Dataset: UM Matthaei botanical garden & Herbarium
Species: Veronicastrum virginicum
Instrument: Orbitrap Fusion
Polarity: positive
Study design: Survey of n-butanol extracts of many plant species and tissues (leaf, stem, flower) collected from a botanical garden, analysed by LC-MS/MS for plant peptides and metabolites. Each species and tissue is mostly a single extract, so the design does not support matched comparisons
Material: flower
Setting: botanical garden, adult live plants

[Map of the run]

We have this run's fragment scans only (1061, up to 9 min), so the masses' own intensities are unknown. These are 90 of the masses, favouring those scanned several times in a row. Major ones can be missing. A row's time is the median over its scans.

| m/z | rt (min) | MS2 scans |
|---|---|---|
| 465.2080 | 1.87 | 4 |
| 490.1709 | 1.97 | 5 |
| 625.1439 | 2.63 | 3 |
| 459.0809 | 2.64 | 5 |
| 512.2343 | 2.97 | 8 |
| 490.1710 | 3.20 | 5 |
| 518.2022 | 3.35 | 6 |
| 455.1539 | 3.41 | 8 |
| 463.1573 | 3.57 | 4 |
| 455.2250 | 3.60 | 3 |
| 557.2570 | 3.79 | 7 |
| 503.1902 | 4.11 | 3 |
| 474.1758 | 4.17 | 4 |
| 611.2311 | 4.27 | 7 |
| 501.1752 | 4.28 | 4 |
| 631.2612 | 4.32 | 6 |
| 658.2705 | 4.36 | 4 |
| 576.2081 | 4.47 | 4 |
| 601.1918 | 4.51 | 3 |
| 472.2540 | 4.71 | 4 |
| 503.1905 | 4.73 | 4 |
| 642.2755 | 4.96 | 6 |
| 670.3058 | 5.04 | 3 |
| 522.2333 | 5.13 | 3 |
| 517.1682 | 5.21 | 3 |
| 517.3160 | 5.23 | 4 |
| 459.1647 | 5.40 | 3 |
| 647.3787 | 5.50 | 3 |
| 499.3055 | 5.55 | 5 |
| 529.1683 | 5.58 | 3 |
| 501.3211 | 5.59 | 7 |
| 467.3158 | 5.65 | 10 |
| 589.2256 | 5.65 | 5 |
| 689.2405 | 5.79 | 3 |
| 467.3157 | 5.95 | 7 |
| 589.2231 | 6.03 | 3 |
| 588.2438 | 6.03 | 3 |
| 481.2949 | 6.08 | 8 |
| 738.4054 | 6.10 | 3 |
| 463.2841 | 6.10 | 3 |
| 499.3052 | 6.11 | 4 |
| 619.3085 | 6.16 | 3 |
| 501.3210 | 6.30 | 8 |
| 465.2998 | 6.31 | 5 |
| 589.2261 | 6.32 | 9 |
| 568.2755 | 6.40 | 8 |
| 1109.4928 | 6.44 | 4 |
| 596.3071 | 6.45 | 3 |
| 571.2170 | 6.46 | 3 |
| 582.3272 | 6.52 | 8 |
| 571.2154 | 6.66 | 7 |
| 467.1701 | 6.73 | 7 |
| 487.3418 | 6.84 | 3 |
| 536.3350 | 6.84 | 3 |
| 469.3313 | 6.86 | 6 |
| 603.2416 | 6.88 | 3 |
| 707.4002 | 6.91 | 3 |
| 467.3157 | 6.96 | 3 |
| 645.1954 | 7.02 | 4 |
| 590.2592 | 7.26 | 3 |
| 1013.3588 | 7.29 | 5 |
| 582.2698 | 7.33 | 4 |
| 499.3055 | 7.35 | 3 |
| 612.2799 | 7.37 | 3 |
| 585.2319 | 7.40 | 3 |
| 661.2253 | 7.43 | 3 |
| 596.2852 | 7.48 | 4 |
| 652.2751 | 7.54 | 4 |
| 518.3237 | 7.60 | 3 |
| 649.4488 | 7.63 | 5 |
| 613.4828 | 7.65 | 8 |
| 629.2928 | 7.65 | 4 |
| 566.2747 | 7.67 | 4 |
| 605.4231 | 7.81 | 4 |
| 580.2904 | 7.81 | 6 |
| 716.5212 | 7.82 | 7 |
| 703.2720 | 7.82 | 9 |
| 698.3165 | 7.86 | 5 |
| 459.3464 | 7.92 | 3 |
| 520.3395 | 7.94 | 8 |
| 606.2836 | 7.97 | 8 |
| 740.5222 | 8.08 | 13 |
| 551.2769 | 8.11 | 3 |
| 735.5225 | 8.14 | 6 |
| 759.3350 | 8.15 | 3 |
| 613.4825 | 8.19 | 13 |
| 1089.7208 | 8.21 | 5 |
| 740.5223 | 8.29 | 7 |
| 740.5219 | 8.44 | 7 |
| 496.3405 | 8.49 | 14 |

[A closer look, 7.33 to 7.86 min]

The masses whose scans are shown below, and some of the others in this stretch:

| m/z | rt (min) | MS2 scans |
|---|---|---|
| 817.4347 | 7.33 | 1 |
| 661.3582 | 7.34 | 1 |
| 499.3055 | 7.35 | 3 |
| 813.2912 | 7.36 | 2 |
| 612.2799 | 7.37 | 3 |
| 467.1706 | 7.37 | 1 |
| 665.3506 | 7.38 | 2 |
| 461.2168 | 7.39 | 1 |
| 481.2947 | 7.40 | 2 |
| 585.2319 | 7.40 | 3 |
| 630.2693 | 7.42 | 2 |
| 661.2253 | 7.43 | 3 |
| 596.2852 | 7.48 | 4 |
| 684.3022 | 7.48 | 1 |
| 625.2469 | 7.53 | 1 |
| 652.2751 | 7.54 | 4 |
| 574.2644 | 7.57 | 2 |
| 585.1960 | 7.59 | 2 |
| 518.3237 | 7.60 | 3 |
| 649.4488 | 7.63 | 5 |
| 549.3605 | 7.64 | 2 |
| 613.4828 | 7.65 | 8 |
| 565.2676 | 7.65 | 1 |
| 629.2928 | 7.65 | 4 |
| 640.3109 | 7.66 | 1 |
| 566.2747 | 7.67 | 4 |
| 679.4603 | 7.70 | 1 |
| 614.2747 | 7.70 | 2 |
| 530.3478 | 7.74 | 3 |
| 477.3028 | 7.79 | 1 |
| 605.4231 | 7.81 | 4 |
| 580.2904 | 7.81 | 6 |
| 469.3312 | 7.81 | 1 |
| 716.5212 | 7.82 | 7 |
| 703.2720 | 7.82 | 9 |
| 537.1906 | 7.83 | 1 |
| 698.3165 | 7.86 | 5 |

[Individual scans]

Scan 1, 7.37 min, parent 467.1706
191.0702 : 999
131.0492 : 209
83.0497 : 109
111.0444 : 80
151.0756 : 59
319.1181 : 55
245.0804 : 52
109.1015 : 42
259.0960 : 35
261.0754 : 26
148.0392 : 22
Likely formula C26H26O8 ([M+H]+, ion C26H27O8+).
Ranked candidates for C26H26O8 [M+H]+: COc1ccc(C=CC(=O)OC2COC3C(OC(=O)C=Cc4ccccc4)COC23)cc1OC (in silico), p=0.14; something else, p=0.86
Peak assignments: 83.0497 C5H7O+; 109.1015 C8H13+; 111.0444 C6H7O2+; 151.0756 C9H11O2+; 191.0702 C11H11O3+; 245.0804 C14H13O4+; 319.1181 C17H19O6+ (C9H8O2 lost)

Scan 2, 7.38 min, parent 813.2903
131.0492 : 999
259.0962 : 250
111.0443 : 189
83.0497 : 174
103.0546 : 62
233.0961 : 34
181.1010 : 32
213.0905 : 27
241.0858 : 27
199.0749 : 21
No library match. No confident formula. Low-mass fragments fit 111.0443 C6H7O2+, 103.0546 C8H7+, 83.0497 C5H7O+.

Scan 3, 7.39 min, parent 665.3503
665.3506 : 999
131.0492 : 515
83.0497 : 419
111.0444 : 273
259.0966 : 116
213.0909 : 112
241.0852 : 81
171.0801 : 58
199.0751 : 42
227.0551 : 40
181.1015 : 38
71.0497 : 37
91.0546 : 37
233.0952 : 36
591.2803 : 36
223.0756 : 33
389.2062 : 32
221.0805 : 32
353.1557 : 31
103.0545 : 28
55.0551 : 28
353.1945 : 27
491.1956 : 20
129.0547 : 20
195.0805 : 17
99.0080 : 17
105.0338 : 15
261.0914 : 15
Likely formula C33H54O12 ([M+Na]+, ion C33H54NaO12+).
Peak assignments: 55.0551 C4H7+; 71.0497 C4H7O+; 83.0497 C5H7O+; 91.0546 C7H7+; 103.0545 C8H7+; 111.0444 C6H7O2+; 171.0801 C12H11O+; 181.1015 C14H13+; 199.0751 C13H11O2+; 213.0909 C14H13O2+; 221.0805 C12H13O4+; 223.0756 C15H11O2+; 227.0551 C10H11O6+; 259.0966 C15H15O4+; 353.1557 C25H21O2+; 353.1945 C17H30NaO6+; 591.2803 C29H44NaO11+ (C4H10O lost); 665.3506 precursor

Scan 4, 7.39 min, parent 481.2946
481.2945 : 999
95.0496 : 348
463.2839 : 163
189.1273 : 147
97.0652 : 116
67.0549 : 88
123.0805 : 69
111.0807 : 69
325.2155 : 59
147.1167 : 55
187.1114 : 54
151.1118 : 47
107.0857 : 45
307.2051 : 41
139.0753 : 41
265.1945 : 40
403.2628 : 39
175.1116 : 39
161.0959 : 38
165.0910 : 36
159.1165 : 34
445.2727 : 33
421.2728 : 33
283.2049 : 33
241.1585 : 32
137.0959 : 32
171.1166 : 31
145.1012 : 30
Composition C30H41O5+; not identified further.
Peak assignments: 67.0549 C5H7+; 95.0496 C6H7O+; 97.0652 C6H9O+; 107.0857 C8H11+; 111.0807 C7H11O+; 123.0805 C8H11O+; 137.0959 C9H13O+; 139.0753 C8H11O2+; 145.1012 C11H13+; 147.1167 C11H15+; 151.1118 C10H15O+; 159.1165 C12H15+; 161.0959 C11H13O+; 165.0910 C10H13O2+; 171.1166 C13H15+; 175.1116 C12H15O+; 187.1114 C13H15O+; 189.1273 C13H17O+; 241.1585 C17H21O+; 265.1945 C20H25+; 283.2049 C20H27O+ (C10H14O4 lost); 307.2051 C22H27O+ (C8H14O4 lost); 325.2155 C22H29O2+ (C8H12O3 lost); 403.2628 C28H35O2+ (C2H6O3 lost); 421.2728 C28H37O3+ (C2H4O2 lost); 445.2727 C30H37O3+ (2 H2O lost); 463.2839 C30H39O4+ (H2O lost); 481.2945 precursor

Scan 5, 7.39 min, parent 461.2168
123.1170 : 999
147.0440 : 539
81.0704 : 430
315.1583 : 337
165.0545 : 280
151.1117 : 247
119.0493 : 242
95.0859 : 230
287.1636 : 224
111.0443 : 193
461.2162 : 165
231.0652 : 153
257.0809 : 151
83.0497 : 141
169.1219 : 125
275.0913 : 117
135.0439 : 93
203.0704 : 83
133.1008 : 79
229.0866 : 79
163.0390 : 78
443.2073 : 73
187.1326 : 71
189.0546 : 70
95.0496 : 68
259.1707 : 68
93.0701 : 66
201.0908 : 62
Composition C25H33O8+; not identified further.
Peak assignments: 81.0704 C6H9+; 83.0497 C5H7O+; 93.0701 C7H9+; 95.0496 C6H7O+; 95.0859 C7H11+; 111.0443 C6H7O2+; 119.0493 C8H7O+; 123.1170 C9H15+; 133.1008 C10H13+; 135.0439 C8H7O2+; 147.0440 C9H7O2+; 151.1117 C10H15O+; 163.0390 C9H7O3+; 165.0545 C9H9O3+; 169.1219 C10H17O2+; 187.1326 C10H19O3+; 189.0546 C11H9O3+; 201.0908 C13H13O2+; 203.0704 C12H11O3+; 229.0866 C14H13O3+; 231.0652 C13H11O4+; 257.0809 C15H13O4+; 259.1707 C17H23O2+; 275.0913 C15H15O5+ (C10H18O3 lost); 287.1636 C18H23O3+ (C7H10O5 lost); 315.1583 C19H23O4+ (C6H10O4 lost); 443.2073 C25H31O7+ (H2O lost); 461.2162 precursor

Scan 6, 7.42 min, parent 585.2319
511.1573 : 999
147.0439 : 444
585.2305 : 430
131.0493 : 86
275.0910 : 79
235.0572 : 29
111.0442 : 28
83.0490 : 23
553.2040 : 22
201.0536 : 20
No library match. Tentative formulas, best first: C29H38NaO11+, score 0.23.

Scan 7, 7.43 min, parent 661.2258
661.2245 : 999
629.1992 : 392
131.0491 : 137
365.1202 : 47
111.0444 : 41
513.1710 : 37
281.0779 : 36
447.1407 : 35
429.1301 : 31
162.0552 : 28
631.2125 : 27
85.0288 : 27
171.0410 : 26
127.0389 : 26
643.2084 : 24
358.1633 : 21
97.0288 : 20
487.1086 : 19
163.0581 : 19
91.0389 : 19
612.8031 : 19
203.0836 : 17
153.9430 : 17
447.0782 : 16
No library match. No confident formula. Mass differences fit CH4O to 629.1992. Low-mass fragments fit 111.0444 C6H7O2+, 97.0288 C5H5O2+, 85.0288 C4H5O2+.

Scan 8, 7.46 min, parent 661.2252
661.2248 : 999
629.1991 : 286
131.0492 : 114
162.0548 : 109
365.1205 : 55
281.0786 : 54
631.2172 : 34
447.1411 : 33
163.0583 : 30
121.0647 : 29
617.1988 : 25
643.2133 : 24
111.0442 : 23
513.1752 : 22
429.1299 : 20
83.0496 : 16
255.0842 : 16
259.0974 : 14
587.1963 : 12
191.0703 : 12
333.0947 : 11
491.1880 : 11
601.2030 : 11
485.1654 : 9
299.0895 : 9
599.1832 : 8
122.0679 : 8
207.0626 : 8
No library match. Tentative formulas, best first: C31H37N2O14+, score 0.48. Mass differences fit CH2O to 631.2172, CH4O to 629.1991. Low-mass fragments fit 83.0496 C5H7O+.

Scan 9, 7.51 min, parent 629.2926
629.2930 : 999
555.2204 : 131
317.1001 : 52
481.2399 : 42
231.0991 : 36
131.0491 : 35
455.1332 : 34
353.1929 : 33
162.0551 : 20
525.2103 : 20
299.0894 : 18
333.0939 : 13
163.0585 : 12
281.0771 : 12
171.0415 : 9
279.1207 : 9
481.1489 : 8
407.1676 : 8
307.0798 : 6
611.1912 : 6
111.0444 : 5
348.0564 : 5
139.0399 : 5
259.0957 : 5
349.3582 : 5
Best ion formula, uncertain: C32H46NaO11+.
Peak assignments: 111.0444 C6H7O2+; 171.0415 C9H8NaO2+; 231.0991 C12H16NaO3+; 279.1207 C13H20NaO5+; 299.0894 C15H16NaO5+; 307.0798 C13H16NaO7+; 317.1001 C15H18NaO6+; 333.0939 C15H18NaO7+; 353.1929 C17H30NaO6+; 407.1676 C19H28NaO8+; 455.1332 C22H24NaO9+ (C10H22O2 lost); 481.2399 C23H38NaO9+ (C9H8O2 lost); 555.2204 C28H36NaO10+ (C4H10O lost); 629.2930 precursor

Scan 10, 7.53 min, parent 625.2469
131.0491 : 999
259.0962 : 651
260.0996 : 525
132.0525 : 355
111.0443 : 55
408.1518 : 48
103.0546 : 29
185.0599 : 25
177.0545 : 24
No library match. No confident formula. Low-mass fragments fit 111.0443 C6H7O2+.

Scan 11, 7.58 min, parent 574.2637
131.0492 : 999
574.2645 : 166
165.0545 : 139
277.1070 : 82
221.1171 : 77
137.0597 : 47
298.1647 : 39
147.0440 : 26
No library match. Tentative formulas, best first: C30H40NO10+, score 0.61; C23H45NO13P+, score 0.17. If C30H40NO10+: assigned product ions: 277.1070 C15H17O5+, 221.1171 C13H17O3+, 165.0545 C9H9O3+, 137.0597 C8H9O2+.

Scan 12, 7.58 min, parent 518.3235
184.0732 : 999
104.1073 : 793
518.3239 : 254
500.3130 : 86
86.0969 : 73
LPC 18:3, C26H48NO7P, [M+H]+; lysophosphatidylcholine by its class-specific fragments.
Peak assignments: 86.0969 C5H12N+; 104.1073 C5H14NO+; 184.0732 C5H15NO4P+; 500.3130 C26H47NO6P+ (H2O lost); 518.3239 precursor

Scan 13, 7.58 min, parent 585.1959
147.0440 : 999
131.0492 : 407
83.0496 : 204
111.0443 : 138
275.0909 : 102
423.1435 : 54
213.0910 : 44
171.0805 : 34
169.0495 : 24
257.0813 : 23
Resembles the [M+H-H2O]+ spectrum of a known compound (CC1OC(OCC2OC(OC(=O)C=Cc3ccccc3)C(O)C(O)C2O)C(OC(=O)C=Cc2ccccc2)C(O)C1O, m/z 569.2017); the precursor differs by +O. 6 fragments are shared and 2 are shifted. Ion formula C30H33O12+. The link is tentative.
Peak assignments: 83.0496 C5H7O+; 111.0443 C6H7O2+; 147.0440 C9H7O2+; 275.0909 C15H15O5+

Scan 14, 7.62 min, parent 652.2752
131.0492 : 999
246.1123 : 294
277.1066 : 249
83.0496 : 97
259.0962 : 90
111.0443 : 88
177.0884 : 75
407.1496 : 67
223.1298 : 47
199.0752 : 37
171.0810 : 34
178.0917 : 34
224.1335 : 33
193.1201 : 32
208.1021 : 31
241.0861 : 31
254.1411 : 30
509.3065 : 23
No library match. No confident formula. Low-mass fragments fit 111.0443 C6H7O2+, 83.0496 C5H7O+.

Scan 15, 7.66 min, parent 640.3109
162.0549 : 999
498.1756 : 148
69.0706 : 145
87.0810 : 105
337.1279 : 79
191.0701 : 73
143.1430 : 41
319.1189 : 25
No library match. Tentative formulas, best first: C35H46NO10+, score 0.44. Low-mass fragments fit 87.0810 C5H11O+, 69.0706 C5H9+.

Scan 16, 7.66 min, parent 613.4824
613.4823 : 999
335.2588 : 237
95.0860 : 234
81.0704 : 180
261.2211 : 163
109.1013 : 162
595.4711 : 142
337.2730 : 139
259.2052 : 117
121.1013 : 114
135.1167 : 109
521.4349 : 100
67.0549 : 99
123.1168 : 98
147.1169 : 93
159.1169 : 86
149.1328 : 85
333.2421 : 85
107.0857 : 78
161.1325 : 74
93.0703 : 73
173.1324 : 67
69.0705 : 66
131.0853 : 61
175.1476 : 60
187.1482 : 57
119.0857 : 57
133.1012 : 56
Likely formula C39H64O5 ([M+H]+, ion C39H65O5+). Class: Glycerolipids.
Peak assignments: 67.0549 C5H7+; 69.0705 C5H9+; 81.0704 C6H9+; 93.0703 C7H9+; 95.0860 C7H11+; 107.0857 C8H11+; 109.1013 C8H13+; 119.0857 C9H11+; 121.1013 C9H13+; 123.1168 C9H15+; 131.0853 C10H11+; 133.1012 C10H13+; 135.1167 C10H15+; 147.1169 C11H15+; 149.1328 C11H17+; 159.1169 C12H15+; 161.1325 C12H17+; 173.1324 C13H17+; 175.1476 C13H19+; 187.1482 C14H19+; 259.2052 C18H27O+; 261.2211 C18H29O+; 333.2421 C21H33O3+; 335.2588 C21H35O3+; 337.2730 C21H37O3+; 521.4349 C36H57O2+ (C3H8O3 lost); 595.4711 C39H63O4+ (H2O lost); 613.4823 precursor

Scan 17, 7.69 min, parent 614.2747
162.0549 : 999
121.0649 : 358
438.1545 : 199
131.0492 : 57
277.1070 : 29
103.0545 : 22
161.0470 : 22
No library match. Tentative formulas, best first: C36H40NO8+, score 0.51. The first would be C36H39NO8 as [M+H]+. If C36H40NO8+: peaks explained: 438.1545 C24H24NO7+, 162.0549 C9H8NO2+, 121.0649 C8H9O+.

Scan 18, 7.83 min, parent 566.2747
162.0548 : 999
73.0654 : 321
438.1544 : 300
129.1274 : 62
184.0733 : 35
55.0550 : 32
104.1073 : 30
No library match. Tentative formulas, best first: C32H40NO8+, score 0.67. If C32H40NO8+: fragments: 438.1544 C24H24NO7+, 162.0548 C9H8NO2+, 129.1274 C8H17O+, 73.0654 C4H9O+.

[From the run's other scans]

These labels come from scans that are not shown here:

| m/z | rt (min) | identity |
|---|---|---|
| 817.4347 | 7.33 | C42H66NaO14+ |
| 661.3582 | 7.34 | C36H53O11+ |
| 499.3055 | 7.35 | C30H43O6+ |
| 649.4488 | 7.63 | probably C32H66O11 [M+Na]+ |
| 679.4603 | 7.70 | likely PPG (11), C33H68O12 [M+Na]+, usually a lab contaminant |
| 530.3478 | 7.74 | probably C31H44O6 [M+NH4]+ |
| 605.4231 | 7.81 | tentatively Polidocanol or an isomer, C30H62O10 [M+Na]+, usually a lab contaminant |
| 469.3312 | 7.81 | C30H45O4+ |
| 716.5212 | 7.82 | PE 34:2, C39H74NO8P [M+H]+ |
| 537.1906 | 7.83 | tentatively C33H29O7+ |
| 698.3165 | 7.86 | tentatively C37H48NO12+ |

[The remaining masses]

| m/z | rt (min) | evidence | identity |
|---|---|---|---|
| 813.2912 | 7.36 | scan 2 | unknown |
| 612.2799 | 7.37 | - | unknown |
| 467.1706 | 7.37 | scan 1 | probably C26H26O8 [M+H]+ |
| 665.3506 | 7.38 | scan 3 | probably C33H54O12 [M+Na]+ |
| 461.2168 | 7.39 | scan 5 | C25H33O8+ |
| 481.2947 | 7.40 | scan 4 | C30H41O5+ |
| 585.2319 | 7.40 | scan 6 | unknown |
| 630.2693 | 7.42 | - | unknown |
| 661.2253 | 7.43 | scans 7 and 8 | unknown |
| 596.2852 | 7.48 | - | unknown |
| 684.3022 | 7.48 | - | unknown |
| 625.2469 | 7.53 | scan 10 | unknown |
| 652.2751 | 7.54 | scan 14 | unknown |
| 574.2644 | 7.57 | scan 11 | unknown |
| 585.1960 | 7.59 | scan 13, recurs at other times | C30H33O12+ (perhaps background, or a peak's tail) |
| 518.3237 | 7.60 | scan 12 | LPC 18:3, C26H48NO7P [M+H]+ |
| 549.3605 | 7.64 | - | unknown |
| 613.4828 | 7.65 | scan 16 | probably C39H64O5 [M+H]+ |
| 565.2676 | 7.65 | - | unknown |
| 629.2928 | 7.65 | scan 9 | tentatively C32H46NaO11+ |
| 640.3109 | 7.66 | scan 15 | unknown |
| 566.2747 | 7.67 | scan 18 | unknown |
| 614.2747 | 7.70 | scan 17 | unknown |
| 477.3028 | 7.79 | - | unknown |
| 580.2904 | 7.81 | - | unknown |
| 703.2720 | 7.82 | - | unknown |